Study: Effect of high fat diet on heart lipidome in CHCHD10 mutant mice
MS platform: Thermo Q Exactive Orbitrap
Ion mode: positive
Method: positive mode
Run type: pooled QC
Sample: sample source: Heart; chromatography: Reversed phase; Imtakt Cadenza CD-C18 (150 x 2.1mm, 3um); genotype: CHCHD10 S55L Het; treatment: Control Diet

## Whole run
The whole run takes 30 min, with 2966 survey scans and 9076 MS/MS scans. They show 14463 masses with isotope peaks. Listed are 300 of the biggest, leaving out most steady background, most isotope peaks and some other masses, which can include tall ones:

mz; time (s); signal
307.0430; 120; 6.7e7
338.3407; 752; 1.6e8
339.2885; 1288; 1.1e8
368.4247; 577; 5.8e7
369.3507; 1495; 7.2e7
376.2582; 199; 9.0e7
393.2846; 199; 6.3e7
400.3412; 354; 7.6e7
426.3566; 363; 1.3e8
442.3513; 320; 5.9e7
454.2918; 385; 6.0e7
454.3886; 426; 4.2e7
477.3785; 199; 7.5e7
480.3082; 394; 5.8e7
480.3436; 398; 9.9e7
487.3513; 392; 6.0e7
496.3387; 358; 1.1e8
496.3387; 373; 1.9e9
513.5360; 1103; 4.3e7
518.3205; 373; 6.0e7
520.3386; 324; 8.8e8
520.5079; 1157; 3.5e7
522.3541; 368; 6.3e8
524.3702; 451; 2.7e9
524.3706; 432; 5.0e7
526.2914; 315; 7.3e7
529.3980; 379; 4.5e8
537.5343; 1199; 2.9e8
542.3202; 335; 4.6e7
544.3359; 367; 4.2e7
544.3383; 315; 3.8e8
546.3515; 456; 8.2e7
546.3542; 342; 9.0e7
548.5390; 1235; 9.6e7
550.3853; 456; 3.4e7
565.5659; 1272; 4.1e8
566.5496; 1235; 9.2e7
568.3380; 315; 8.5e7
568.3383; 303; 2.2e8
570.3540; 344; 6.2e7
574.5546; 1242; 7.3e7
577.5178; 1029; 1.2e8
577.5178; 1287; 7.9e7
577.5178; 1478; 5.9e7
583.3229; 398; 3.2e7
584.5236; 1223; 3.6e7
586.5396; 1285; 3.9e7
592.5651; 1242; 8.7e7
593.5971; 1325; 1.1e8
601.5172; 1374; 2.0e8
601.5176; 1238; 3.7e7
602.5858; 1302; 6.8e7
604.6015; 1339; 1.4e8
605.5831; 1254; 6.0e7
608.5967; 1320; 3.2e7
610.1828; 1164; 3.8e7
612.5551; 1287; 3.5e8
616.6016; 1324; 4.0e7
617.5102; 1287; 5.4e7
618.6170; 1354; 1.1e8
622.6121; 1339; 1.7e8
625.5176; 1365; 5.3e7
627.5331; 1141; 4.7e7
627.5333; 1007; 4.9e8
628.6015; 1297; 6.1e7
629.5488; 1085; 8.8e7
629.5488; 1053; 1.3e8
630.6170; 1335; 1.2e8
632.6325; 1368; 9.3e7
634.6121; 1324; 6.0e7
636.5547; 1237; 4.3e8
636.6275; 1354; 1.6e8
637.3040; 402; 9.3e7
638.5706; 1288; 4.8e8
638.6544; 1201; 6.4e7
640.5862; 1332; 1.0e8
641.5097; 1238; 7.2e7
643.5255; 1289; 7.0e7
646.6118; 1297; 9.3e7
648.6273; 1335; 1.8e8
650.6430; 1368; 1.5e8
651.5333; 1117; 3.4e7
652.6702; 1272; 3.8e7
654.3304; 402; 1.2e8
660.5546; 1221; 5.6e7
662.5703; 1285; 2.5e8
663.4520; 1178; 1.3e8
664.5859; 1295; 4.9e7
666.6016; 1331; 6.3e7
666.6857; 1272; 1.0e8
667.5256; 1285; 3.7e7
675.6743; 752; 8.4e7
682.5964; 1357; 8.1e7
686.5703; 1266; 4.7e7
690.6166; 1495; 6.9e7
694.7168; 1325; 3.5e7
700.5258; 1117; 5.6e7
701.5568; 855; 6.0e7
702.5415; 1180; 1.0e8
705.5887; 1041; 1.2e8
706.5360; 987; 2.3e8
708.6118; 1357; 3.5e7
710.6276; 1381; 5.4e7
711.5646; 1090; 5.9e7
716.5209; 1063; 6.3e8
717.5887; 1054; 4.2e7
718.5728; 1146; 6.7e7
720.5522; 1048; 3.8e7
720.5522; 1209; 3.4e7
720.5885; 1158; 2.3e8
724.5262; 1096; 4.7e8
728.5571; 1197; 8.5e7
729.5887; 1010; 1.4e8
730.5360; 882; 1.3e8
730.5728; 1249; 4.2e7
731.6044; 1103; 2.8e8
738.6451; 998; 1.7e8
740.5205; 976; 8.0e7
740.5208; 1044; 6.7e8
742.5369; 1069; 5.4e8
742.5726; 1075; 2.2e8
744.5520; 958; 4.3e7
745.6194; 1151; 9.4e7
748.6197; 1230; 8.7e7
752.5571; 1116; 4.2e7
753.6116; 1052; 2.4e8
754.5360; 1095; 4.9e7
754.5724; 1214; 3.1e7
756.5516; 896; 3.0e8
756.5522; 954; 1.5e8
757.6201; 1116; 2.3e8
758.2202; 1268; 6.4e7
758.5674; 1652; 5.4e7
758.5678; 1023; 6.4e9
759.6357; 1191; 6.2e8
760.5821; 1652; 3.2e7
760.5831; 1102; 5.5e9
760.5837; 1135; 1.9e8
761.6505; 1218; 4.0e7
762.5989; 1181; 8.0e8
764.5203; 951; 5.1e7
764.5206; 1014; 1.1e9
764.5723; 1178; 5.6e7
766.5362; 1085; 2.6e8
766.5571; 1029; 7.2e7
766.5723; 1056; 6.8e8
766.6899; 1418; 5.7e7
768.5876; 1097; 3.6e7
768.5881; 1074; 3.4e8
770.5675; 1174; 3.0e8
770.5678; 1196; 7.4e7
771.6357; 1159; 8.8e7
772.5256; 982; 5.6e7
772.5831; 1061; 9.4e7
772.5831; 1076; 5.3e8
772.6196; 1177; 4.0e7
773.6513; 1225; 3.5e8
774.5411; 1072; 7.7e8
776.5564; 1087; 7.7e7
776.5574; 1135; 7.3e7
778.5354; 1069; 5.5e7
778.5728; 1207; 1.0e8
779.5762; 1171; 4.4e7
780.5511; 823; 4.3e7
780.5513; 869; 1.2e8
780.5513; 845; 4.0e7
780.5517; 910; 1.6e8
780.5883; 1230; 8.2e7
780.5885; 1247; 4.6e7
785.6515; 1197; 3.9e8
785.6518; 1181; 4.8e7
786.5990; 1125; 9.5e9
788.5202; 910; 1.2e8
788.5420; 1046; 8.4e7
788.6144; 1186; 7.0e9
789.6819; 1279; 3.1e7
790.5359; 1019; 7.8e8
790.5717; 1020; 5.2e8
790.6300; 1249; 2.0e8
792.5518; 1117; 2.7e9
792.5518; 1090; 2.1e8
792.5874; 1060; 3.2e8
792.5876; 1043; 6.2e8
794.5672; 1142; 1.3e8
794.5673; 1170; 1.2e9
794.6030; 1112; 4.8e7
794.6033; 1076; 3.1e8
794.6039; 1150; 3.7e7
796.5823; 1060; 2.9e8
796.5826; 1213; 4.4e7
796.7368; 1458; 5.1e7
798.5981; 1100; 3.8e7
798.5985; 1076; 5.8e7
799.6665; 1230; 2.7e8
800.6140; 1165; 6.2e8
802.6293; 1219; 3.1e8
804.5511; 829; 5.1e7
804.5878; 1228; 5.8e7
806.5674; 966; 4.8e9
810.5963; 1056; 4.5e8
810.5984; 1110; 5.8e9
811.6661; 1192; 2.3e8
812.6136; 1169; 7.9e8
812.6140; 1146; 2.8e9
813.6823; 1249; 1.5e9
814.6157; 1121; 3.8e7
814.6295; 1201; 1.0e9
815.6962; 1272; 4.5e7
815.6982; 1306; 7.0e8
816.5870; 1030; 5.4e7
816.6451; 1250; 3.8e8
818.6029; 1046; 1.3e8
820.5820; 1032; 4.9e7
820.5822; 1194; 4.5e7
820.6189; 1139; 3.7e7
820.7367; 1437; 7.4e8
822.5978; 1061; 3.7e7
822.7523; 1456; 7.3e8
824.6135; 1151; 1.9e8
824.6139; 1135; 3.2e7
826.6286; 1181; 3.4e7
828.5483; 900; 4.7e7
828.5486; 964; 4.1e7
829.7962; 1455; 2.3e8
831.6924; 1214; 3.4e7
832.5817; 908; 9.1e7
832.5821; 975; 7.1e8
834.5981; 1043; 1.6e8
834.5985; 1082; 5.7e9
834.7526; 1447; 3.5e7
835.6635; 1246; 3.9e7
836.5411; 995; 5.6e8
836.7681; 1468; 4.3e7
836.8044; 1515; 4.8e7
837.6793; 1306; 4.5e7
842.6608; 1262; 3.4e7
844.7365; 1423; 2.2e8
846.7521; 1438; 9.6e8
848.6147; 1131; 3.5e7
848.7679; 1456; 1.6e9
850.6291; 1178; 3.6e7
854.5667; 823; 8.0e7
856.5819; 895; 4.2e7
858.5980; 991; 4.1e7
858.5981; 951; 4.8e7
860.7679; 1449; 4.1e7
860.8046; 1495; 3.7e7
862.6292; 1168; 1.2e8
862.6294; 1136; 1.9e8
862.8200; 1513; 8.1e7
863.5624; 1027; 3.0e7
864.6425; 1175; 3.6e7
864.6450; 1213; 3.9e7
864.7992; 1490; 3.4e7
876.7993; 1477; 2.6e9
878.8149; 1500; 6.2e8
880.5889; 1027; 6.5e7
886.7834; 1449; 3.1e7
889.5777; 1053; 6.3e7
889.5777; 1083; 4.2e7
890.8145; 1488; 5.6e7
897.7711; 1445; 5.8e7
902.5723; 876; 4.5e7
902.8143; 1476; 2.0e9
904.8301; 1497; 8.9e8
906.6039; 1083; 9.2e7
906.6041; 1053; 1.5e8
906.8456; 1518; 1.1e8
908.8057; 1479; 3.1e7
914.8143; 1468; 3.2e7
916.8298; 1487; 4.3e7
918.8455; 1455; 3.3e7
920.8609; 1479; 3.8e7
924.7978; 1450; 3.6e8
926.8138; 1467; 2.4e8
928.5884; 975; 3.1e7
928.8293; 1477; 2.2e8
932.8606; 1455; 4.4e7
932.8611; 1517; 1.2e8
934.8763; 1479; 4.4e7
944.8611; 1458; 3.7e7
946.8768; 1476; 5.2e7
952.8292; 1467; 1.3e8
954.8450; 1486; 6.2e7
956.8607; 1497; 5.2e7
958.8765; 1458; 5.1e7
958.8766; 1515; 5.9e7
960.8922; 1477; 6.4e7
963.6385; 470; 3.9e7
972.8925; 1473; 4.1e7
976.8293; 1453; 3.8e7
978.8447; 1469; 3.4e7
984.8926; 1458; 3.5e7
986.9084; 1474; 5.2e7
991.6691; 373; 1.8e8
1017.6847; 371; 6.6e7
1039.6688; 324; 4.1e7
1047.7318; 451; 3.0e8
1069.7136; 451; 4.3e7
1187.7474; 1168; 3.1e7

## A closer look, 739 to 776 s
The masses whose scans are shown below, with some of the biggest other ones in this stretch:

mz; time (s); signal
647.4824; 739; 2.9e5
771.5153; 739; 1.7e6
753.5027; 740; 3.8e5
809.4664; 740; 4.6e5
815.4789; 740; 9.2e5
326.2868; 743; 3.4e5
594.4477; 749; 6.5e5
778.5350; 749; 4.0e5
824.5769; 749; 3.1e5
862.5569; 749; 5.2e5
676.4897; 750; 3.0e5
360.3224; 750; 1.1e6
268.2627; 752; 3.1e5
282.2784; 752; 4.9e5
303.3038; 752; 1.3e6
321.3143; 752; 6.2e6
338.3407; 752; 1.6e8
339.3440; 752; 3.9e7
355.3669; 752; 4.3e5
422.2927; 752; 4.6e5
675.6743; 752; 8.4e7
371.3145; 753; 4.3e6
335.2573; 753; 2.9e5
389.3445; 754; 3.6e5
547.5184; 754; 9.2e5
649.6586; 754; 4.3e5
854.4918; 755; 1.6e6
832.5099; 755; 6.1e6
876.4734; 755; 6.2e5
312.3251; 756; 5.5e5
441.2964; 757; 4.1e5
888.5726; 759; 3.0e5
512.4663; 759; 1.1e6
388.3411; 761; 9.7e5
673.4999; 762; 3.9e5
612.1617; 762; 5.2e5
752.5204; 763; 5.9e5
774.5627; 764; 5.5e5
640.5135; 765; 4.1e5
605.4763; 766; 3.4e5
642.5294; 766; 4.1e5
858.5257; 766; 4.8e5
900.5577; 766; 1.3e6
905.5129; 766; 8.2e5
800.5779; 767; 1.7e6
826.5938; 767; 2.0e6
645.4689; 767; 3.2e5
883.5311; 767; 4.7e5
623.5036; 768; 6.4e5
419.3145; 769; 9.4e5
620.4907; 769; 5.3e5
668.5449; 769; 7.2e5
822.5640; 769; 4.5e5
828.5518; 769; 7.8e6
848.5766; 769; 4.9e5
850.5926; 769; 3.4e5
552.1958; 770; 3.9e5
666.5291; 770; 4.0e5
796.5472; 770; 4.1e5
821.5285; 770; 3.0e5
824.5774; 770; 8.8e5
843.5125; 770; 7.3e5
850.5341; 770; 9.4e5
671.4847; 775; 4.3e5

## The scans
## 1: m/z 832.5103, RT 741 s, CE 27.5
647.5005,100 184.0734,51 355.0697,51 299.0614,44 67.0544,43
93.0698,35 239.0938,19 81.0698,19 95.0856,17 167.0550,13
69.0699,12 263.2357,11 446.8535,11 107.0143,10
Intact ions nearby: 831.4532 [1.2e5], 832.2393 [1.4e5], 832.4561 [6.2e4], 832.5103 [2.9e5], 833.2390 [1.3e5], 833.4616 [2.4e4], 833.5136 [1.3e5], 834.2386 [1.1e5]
Composition C46H75NO10P+; not identified further. Confidence 0.94. The spectrum may be mixed.
Peak assignments:
  263.2357 = C18H31O+
  239.0938 = C15H13NO2+•
  167.0550 = C5H11O6+
  95.0856 = C7H11+
  93.0698 = C7H9+
  81.0698 = C6H9+
  69.0699 = C5H9+
  67.0544 = C5H7+

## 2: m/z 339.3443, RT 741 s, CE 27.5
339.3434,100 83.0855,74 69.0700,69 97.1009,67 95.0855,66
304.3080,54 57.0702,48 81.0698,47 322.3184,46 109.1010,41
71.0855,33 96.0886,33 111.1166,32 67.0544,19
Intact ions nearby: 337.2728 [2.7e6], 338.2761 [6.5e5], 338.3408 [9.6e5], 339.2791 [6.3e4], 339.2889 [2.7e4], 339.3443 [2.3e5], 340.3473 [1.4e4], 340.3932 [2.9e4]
Tentatively the lipid FA 22:1 amide (C22H43NO, [M+H]+). What was isolated is the M+1 isotope of that ion. Confidence 0.91.

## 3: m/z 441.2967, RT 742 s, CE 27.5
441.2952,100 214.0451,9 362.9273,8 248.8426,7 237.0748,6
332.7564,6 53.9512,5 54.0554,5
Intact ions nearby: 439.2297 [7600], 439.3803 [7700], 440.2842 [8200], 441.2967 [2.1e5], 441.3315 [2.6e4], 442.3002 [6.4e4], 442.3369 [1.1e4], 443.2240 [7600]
Composition C26H42NaO4+; not identified further. This ion alone may not settle the call.

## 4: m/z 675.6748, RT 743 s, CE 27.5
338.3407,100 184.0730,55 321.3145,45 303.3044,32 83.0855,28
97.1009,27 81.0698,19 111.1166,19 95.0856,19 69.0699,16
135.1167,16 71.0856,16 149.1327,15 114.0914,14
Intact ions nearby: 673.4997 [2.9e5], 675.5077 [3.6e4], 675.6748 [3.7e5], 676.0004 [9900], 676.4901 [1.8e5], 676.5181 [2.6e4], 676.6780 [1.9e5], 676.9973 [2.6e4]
The ion at 338.3407 would be the monomer if this is a proton-bound dimer. Fragments with one fitting formula: 149.1327 C11H17+, 135.1167 C10H15+, 114.0914 C6H12NO+, 111.1166 C8H15+, 97.1009 C7H13+, 95.0856 C7H11+, 83.0855 C6H11+, 81.0698 C6H9+, 71.0856 C5H11+, 69.0699 C5H9+.

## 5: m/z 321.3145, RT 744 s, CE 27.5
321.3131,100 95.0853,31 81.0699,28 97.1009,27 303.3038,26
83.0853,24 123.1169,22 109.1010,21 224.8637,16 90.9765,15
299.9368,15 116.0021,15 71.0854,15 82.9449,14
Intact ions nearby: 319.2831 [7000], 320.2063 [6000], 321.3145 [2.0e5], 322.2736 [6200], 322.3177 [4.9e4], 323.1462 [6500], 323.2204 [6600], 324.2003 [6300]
Tentative composition C22H41O+. Confidence 0.90.
Peak assignments:
  321.3131 = C22H41O+ (precursor)
  303.3038 = C22H39+ loss of H2O
  123.1169 = C9H15+ loss of C13H26O
  109.1010 = C8H13+
  97.1009 = C7H13+
  95.0853 = C7H11+
  83.0853 = C6H11+
  81.0699 = C6H9+
  71.0854 = C5H11+

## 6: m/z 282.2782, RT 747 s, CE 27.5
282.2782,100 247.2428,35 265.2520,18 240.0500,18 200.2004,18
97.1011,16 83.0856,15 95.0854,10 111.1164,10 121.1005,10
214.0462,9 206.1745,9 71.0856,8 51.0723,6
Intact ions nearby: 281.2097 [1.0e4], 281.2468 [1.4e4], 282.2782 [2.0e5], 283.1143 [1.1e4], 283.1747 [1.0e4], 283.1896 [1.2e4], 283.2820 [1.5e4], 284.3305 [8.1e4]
Composition C18H36NO+; not identified further. Confidence 0.99.
Peak assignments:
  282.2782 = C18H36NO+ (precursor)
  265.2520 = C18H33O+ loss of NH3
  200.2004 = C12H26NO+ loss of C6H10
  121.1005 = C9H13+
  111.1164 = C8H15+ loss of C10H21NO
  97.1011 = C7H13+ loss of C11H23NO
  95.0854 = C7H11+ loss of C11H25NO
  83.0856 = C6H11+ loss of C12H25NO
  71.0856 = C5H11+

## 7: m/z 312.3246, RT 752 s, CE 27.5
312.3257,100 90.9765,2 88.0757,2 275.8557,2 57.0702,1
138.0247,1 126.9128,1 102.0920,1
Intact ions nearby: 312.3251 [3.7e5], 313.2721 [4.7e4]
Tentative composition C20H42NO+. The call may need more than this one scan.

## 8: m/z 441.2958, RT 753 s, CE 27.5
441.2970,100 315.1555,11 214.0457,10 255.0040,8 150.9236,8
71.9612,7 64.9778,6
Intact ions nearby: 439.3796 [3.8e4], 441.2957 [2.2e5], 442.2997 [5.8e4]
Tentative composition C26H42NaO4+.

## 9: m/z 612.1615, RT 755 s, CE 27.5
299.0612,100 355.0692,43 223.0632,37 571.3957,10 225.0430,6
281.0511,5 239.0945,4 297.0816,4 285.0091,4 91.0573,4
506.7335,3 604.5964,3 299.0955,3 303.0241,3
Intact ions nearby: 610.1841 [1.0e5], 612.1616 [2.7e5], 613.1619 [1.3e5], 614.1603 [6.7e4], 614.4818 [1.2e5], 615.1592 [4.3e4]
Likely siloxane background ion. Confidence 0.95.

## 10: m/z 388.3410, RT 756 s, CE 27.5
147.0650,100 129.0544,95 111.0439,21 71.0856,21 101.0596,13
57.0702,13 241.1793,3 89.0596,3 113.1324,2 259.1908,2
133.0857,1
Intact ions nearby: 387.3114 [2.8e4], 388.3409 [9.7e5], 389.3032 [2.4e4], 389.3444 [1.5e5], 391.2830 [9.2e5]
Composition C22H46NO4+; not identified further. Confidence 1.00. Likely class: Fatty Acyls.
Peak assignments:
  147.0650 = C6H11O4+
  129.0544 = C6H9O3+
  111.0439 = C6H7O2+
  101.0596 = C5H9O2+
  71.0856 = C5H11+
  57.0702 = C4H9+

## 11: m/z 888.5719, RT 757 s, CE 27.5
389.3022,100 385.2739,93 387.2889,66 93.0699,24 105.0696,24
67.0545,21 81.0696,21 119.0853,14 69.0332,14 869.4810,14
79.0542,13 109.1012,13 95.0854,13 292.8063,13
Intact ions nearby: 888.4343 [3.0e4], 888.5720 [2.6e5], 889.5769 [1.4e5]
Composition C50H83NO10P+; not identified further. Confidence 0.97. Likely class: Glycerophospholipids.
Peak assignments:
  387.2889 = C25H39O3+
  385.2739 = C25H37O3+
  119.0853 = C9H11+
  109.1012 = C8H13+
  105.0696 = C8H9+
  95.0854 = C7H11+
  93.0699 = C7H9+
  81.0696 = C6H9+
  79.0542 = C6H7+
  69.0332 = C4H5O+
  67.0545 = C5H7+

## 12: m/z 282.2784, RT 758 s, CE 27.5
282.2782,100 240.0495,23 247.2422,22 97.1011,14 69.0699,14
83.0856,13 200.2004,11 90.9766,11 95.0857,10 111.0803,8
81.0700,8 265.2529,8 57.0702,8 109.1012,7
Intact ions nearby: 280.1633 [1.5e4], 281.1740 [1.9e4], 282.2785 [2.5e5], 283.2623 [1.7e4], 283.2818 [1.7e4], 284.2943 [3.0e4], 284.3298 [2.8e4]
Composition C18H36NO+; not identified further. Confidence 0.98.
Peak assignments:
  282.2782 = C18H36NO+ (precursor)
  265.2529 = C18H33O+ loss of NH3
  247.2422 = C18H31+ loss of H2O + NH3
  200.2004 = C12H26NO+ loss of C6H10
  111.0803 = C7H11O+ loss of C11H25N
  109.1012 = C8H13+ loss of C10H23NO
  97.1011 = C7H13+ loss of C11H23NO
  95.0857 = C7H11+ loss of C11H25NO
  83.0856 = C6H11+ loss of C12H25NO
  81.0700 = C6H9+
  69.0699 = C5H9+
  57.0702 = C4H9+

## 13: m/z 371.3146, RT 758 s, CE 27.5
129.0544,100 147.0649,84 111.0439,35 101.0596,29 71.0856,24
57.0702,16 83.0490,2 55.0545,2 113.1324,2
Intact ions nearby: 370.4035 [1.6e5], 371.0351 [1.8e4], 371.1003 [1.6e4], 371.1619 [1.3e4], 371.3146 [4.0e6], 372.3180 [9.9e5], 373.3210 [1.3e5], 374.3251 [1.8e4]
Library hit: Di(2-ethylhexyl) adipate; C22H42O4; [M+H]+; CCCCC(CC)COC(=O)CCCCC(=O)OCC(CC)CCCC. Regioisomers cannot be ruled out by MS2.
Peak assignments:
  147.0649 = C6H11O4+
  129.0544 = C6H9O3+
  111.0439 = C6H7O2+
  101.0596 = C5H9O2+
  71.0856 = C5H11+
  57.0702 = C4H9+ from *CCCC
  55.0545 = C4H7+

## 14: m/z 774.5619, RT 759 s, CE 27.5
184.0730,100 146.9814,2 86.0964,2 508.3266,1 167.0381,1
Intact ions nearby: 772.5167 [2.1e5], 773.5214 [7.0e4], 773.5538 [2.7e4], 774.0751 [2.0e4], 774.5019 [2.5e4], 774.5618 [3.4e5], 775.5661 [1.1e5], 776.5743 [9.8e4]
Ion C42H81NO9P+, likely [M+H]+ of C42H80NO9P; structure open. Confidence 0.81.

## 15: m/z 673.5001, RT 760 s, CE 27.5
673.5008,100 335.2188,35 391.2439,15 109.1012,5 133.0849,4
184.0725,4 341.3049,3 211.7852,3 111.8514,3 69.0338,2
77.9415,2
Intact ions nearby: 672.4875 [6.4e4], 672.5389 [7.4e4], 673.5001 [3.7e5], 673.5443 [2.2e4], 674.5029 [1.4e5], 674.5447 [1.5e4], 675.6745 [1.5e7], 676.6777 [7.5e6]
Tentative composition C39H70NaO7+.
Peak assignments:
  673.5008 = C39H70NaO7+ (precursor)
  391.2439 = C21H36NaO5+
  341.3049 = C21H41O3+
  335.2188 = C18H32NaO4+
  109.1012 = C8H13+
  69.0338 = C4H5O+

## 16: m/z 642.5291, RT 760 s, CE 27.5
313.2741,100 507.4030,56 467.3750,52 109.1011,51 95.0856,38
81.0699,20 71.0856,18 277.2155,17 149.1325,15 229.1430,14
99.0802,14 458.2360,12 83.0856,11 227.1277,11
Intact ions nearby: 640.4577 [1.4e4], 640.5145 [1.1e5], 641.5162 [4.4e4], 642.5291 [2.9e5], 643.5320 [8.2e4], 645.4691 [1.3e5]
Tentative composition C37H72NO7+. Confidence 0.69.
Peak assignments:
  313.2741 = C19H37O3+
  277.2155 = C18H29O2+
  229.1430 = C12H21O4+
  227.1277 = C12H19O4+
  149.1325 = C11H17+
  109.1011 = C8H13+
  99.0802 = C6H11O+
  95.0856 = C7H11+
  83.0856 = C6H11+
  81.0699 = C6H9+
  71.0856 = C5H11+

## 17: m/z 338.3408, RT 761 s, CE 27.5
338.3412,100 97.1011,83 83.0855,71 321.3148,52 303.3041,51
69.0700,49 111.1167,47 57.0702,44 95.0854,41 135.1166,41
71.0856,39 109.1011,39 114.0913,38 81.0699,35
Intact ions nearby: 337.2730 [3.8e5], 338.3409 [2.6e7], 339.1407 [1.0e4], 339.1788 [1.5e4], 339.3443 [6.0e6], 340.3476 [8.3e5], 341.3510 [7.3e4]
Composition C22H44NO+; not identified further. Confidence 1.00. Likely class: Fatty Acyls. May be an in-source fragment.
Peak assignments:
  338.3412 = C22H44NO+ (precursor)
  321.3148 = C22H41O+ loss of NH3
  303.3041 = C22H39+ loss of H2O + NH3
  135.1166 = C10H15+
  114.0913 = C6H12NO+
  111.1167 = C8H15+
  109.1011 = C8H13+
  97.1011 = C7H13+
  95.0854 = C7H11+
  83.0855 = C6H11+
  81.0699 = C6H9+
  71.0856 = C5H11+
  69.0700 = C5H9+
  57.0702 = C4H9+

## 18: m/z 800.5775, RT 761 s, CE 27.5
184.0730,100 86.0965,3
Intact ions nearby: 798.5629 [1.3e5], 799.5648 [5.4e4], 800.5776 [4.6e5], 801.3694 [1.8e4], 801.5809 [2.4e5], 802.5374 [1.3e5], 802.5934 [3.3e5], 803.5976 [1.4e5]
Likely the lipid PC 36:3;O (C44H82NO9P, [M+H]+). Confidence 0.72.

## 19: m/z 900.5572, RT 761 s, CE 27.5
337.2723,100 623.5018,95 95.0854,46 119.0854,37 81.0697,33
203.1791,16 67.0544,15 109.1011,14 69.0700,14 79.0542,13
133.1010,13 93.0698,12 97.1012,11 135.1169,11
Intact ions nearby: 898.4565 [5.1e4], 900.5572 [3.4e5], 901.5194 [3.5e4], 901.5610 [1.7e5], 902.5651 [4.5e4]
[M+NH4]+ of PI 38:6, C47H79O13P (rule-based lipid annotation).
Peak assignments:
  337.2723 = C21H37O3+
  203.1791 = C15H23+
  135.1169 = C10H15+
  133.1010 = C10H13+
  119.0854 = C9H11+
  109.1011 = C8H13+
  97.1012 = C7H13+
  95.0854 = C7H11+
  93.0698 = C7H9+
  81.0697 = C6H9+
  79.0542 = C6H7+
  69.0700 = C5H9+
  67.0544 = C5H7+

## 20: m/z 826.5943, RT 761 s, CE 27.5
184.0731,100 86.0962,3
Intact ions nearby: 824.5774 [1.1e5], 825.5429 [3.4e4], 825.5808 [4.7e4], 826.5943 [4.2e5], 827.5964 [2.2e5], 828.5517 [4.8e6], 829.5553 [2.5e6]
Likely the lipid PC 38:4;O (C46H84NO9P, [M+H]+). Confidence 0.79.

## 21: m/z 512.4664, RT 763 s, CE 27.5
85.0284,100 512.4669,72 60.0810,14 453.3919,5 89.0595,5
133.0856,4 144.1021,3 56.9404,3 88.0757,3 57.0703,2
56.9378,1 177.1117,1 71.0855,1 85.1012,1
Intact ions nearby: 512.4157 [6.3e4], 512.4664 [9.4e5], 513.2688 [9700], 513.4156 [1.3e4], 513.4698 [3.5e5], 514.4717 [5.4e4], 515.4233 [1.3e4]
acylcarnitine; CAR 24:0; C31H61NO4; [M+H]+. Branching and the place of the chain on the backbone are not determined.
Peak assignments:
  512.4669 = C31H62NO4+ (precursor)
  453.3919 = C28H53O4+ loss of C3H9N
  85.0284 = C4H5O2+
  60.0810 = C3H10N+

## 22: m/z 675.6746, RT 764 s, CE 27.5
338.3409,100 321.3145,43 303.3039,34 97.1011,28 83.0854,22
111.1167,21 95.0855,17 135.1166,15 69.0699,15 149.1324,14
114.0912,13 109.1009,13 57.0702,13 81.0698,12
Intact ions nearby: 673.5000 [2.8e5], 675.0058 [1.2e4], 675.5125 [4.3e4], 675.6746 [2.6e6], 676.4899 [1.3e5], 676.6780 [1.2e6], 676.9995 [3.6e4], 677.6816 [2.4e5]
Appears at about the same time as scan 17, and together they fit one molecule, C22H43NO, as [M+H]+ there and [2M+H]+ here. That would make the ion C44H87N2O2+.
Peak assignments:
  338.3409 = C22H44NO+
  321.3145 = C22H41O+
  303.3039 = C22H39+
  149.1324 = C11H17+
  135.1166 = C10H15+
  114.0912 = C6H12NO+
  111.1167 = C8H15+
  109.1009 = C8H13+
  97.1011 = C7H13+
  95.0855 = C7H11+
  83.0854 = C6H11+
  81.0698 = C6H9+
  69.0699 = C5H9+
  57.0702 = C4H9+

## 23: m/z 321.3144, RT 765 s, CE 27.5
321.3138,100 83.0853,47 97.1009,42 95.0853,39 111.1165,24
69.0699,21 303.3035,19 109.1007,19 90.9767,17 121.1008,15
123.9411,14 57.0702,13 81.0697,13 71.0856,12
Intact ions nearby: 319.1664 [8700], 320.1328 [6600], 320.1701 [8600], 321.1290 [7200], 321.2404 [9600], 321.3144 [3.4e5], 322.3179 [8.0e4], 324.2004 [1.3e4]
Comes out with scan 17, and the two masses fit one molecule, C22H43NO, as [M+H]+ there and [M+H-NH3]+ here. That would make the ion C22H41O+.
Peak assignments:
  321.3138 = C22H41O+ (precursor)
  303.3035 = C22H39+ loss of H2O
  121.1008 = C9H13+
  111.1165 = C8H15+
  109.1007 = C8H13+
  97.1009 = C7H13+
  95.0853 = C7H11+
  83.0853 = C6H11+
  81.0697 = C6H9+
  71.0856 = C5H11+
  69.0699 = C5H9+
  57.0702 = C4H9+

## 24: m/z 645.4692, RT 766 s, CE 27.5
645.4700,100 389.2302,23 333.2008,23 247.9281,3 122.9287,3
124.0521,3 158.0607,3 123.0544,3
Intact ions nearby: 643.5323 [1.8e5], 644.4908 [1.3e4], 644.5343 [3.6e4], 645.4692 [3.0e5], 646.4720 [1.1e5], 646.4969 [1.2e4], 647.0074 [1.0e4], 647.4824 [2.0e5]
Composition C37H66NaO7+; not identified further. This ion alone may not settle the call.

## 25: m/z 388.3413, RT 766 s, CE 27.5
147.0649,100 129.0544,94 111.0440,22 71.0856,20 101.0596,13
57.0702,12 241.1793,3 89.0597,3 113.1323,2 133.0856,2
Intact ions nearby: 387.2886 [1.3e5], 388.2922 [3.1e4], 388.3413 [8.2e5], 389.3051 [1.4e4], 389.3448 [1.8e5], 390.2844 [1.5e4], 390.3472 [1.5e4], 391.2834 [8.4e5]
Composition C22H46NO4+; not identified further. Confidence 1.00. Likely class: Fatty Acyls.
Peak assignments:
  147.0649 = C6H11O4+
  129.0544 = C6H9O3+
  111.0440 = C6H7O2+
  101.0596 = C5H9O2+
  71.0856 = C5H11+
  57.0702 = C4H9+

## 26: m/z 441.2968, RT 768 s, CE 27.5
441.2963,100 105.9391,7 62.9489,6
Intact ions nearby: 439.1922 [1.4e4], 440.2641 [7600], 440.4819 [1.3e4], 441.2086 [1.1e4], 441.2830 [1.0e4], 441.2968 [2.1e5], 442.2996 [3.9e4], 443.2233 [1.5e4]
Composition C26H42NaO4+; not identified further. This ion alone may not settle the call.

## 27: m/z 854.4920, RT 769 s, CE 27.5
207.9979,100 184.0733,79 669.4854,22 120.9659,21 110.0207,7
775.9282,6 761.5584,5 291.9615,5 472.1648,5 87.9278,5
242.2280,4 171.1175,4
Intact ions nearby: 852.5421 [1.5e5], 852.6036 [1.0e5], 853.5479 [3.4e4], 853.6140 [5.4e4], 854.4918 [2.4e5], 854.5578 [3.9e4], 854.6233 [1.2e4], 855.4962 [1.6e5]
This mass peaks at the same time as that of scan 1, and together they fit one molecule, C46H74NO10P, as [M+H]+ there and [M+Na]+ here. So this ion is probably C46H74NNaO10P+.
Peak assignments:
  207.9979 = C3H8NNaO6P+
  171.1175 = C13H15+
  110.0207 = C3H5NNaO2+

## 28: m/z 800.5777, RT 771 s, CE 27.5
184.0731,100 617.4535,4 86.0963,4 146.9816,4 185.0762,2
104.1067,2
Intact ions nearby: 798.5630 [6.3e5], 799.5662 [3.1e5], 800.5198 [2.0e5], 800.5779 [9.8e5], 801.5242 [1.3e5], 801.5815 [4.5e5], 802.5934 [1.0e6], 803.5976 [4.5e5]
Likely the lipid PC 36:3;O (C44H82NO9P, [M+H]+). Confidence 0.87.
Peak assignments:
  617.4535 = C34H66O7P+ loss of C10H17NO2
  86.0963 = C5H12N+

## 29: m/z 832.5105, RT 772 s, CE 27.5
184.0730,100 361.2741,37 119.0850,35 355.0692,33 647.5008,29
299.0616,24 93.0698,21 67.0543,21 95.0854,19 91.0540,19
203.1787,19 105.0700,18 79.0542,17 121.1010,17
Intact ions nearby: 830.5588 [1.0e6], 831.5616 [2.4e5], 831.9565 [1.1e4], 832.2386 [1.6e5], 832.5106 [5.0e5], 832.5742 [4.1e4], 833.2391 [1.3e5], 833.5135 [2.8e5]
Comes out with scan 27, and the two masses fit one molecule, C46H74NO10P, as [M+Na]+ there and [M+H]+ here. Tentatively the lipid PS 40:8 (C46H74NO10P, [M+H]+). Confidence 0.58.
Peak assignments:
  361.2741 = C23H37O3+
  355.0692 = C18H13NO7+•
  203.1787 = C15H23+
  121.1010 = C9H13+
  119.0850 = C9H11+
  105.0700 = C8H9+
  95.0854 = C7H11+
  93.0698 = C7H9+
  91.0540 = C7H7+
  79.0542 = C6H7+
  67.0543 = C5H7+

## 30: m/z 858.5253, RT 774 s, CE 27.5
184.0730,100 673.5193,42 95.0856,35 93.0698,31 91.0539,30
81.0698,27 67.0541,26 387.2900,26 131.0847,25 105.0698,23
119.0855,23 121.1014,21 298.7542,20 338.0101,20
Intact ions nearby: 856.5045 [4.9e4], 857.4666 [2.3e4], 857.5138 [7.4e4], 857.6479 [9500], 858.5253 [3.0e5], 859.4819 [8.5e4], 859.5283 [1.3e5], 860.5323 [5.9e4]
Level 3: PS 42:9 | C48H76NO10P | [M+H]+. Only the total of carbons and double bonds is known.
Peak assignments:
  673.5193 = C45H69O4+ loss of C3H8NO6P
  387.2900 = C25H39O3+
  131.0847 = C10H11+
  121.1014 = C9H13+
  119.0855 = C9H11+
  105.0698 = C8H9+
  95.0856 = C7H11+
  93.0698 = C7H9+
  91.0539 = C7H7+
  81.0698 = C6H9+
  67.0541 = C5H7+

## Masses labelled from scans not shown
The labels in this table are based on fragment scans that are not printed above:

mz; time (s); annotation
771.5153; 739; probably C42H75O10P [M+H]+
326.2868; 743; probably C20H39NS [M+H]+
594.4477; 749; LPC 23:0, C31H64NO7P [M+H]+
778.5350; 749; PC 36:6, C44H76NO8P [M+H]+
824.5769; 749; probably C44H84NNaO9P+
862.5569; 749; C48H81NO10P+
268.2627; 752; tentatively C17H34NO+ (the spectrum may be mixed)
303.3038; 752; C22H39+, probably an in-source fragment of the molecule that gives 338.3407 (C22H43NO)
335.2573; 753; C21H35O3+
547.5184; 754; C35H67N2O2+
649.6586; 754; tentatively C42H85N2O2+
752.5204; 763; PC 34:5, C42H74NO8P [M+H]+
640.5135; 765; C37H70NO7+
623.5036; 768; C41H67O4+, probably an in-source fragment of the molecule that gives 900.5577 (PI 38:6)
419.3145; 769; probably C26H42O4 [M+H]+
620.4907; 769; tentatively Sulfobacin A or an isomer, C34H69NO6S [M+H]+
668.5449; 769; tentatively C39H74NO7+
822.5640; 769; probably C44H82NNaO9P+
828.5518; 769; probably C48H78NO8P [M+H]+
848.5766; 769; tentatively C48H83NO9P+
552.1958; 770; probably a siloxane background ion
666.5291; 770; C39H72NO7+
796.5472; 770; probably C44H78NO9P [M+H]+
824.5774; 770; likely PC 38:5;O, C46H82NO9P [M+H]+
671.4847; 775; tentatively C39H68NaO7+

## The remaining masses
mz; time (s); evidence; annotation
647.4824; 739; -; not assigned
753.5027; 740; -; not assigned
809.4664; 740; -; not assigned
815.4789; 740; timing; probably [M+2Na-H]+ of the molecule that gives 771.5153 (C42H75O10P)
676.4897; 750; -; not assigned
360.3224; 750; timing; probably [M+Na]+ of the molecule that gives 338.3407 (C22H43NO)
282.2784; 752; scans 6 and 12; C18H36NO+
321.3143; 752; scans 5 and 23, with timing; probably [M+H-NH3]+ of the molecule that gives 338.3407 (C22H43NO)
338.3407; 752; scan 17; C22H44NO+, which with 360.3224, 355.3669, 675.6743, 321.3143 and 303.3038 fits [M+H]+ of C22H43NO
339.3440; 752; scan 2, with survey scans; probably an isotope peak of 338.3407
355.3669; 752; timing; probably [M+NH4]+ of the molecule that gives 338.3407 (C22H43NO)
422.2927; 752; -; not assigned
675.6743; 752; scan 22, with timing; probably [2M+H]+ of the molecule that gives 338.3407 (C22H43NO)
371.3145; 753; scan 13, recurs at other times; putatively Di(2-ethylhexyl) adipate, C22H42O4 [M+H]+, usually a lab contaminant (perhaps background, or a peak's tail)
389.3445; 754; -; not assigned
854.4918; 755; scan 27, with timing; probably [M+Na]+ of the molecule that gives 832.5099 (tentatively PS 40:8)
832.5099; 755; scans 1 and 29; tentatively PS 40:8, C46H74NO10P [M+H]+
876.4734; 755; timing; probably [M+2Na-H]+ of the molecule that gives 832.5099 (tentatively PS 40:8)
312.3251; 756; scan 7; tentatively C20H42NO+
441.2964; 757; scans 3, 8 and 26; probably C26H42NaO4+
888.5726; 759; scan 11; C50H83NO10P+
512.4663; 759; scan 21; CAR 24:0, C31H61NO4 [M+H]+
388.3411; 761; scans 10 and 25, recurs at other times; C22H46NO4+ (perhaps background, or a peak's tail)
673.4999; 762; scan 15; tentatively C39H70NaO7+
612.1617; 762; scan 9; probably a siloxane background ion
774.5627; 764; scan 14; probably C42H80NO9P [M+H]+
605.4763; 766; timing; probably [M+H-H2O]+ of the molecule that gives 640.5135 (C37H66O7)
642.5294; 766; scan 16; tentatively C37H72NO7+
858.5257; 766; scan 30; PS 42:9, C48H76NO10P [M+H]+
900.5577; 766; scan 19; PI 38:6, C47H79O13P [M+NH4]+
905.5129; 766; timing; probably [M+Na]+ of the molecule that gives 900.5577 (PI 38:6)
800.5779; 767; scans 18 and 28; likely PC 36:3;O, C44H82NO9P [M+H]+
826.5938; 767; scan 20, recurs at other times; likely PC 38:4;O, C46H84NO9P [M+H]+ (perhaps background, or a peak's tail)
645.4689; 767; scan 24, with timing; probably [M+Na]+ of the molecule that gives 640.5135 (C37H66O7)
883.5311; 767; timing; probably [M+H]+ of the molecule that gives 900.5577 (PI 38:6)
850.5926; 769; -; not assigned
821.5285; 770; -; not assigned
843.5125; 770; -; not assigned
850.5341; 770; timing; probably [M+Na]+ of the molecule that gives 828.5518 (C48H78NO8P)

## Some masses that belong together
- At 739 s, 2 masses probably come from one molecule, C42H75O10P: 771.5153 [M+H]+ and 815.4789 [M+2Na-H]+.
- At 752 s, 6 masses probably come from one molecule, C22H43NO: 338.3407 [M+H]+, 360.3224 [M+Na]+, 355.3669 [M+NH4]+, 675.6743 [2M+H]+, 321.3143 [M+H-NH3]+ and 303.3038 fragment.
- At 755 s, 3 masses probably come from one molecule, tentatively PS 40:8 (C46H74NO10P): 832.5099 [M+H]+, 854.4918 [M+Na]+ and 876.4734 [M+2Na-H]+.
- At 765 s, 3 masses probably come from one molecule, C37H66O7: 640.5135 [M+NH4]+, 645.4689 [M+Na]+ and 605.4763 [M+H-H2O]+.
- At 766 s, 4 masses probably come from one molecule, PI 38:6 (C47H79O13P): 900.5577 [M+NH4]+, 883.5311 [M+H]+, 905.5129 [M+Na]+ and 623.5036 fragment.
- At 769 s, 2 masses probably come from one molecule, C48H78NO8P: 828.5518 [M+H]+ and 850.5341 [M+Na]+.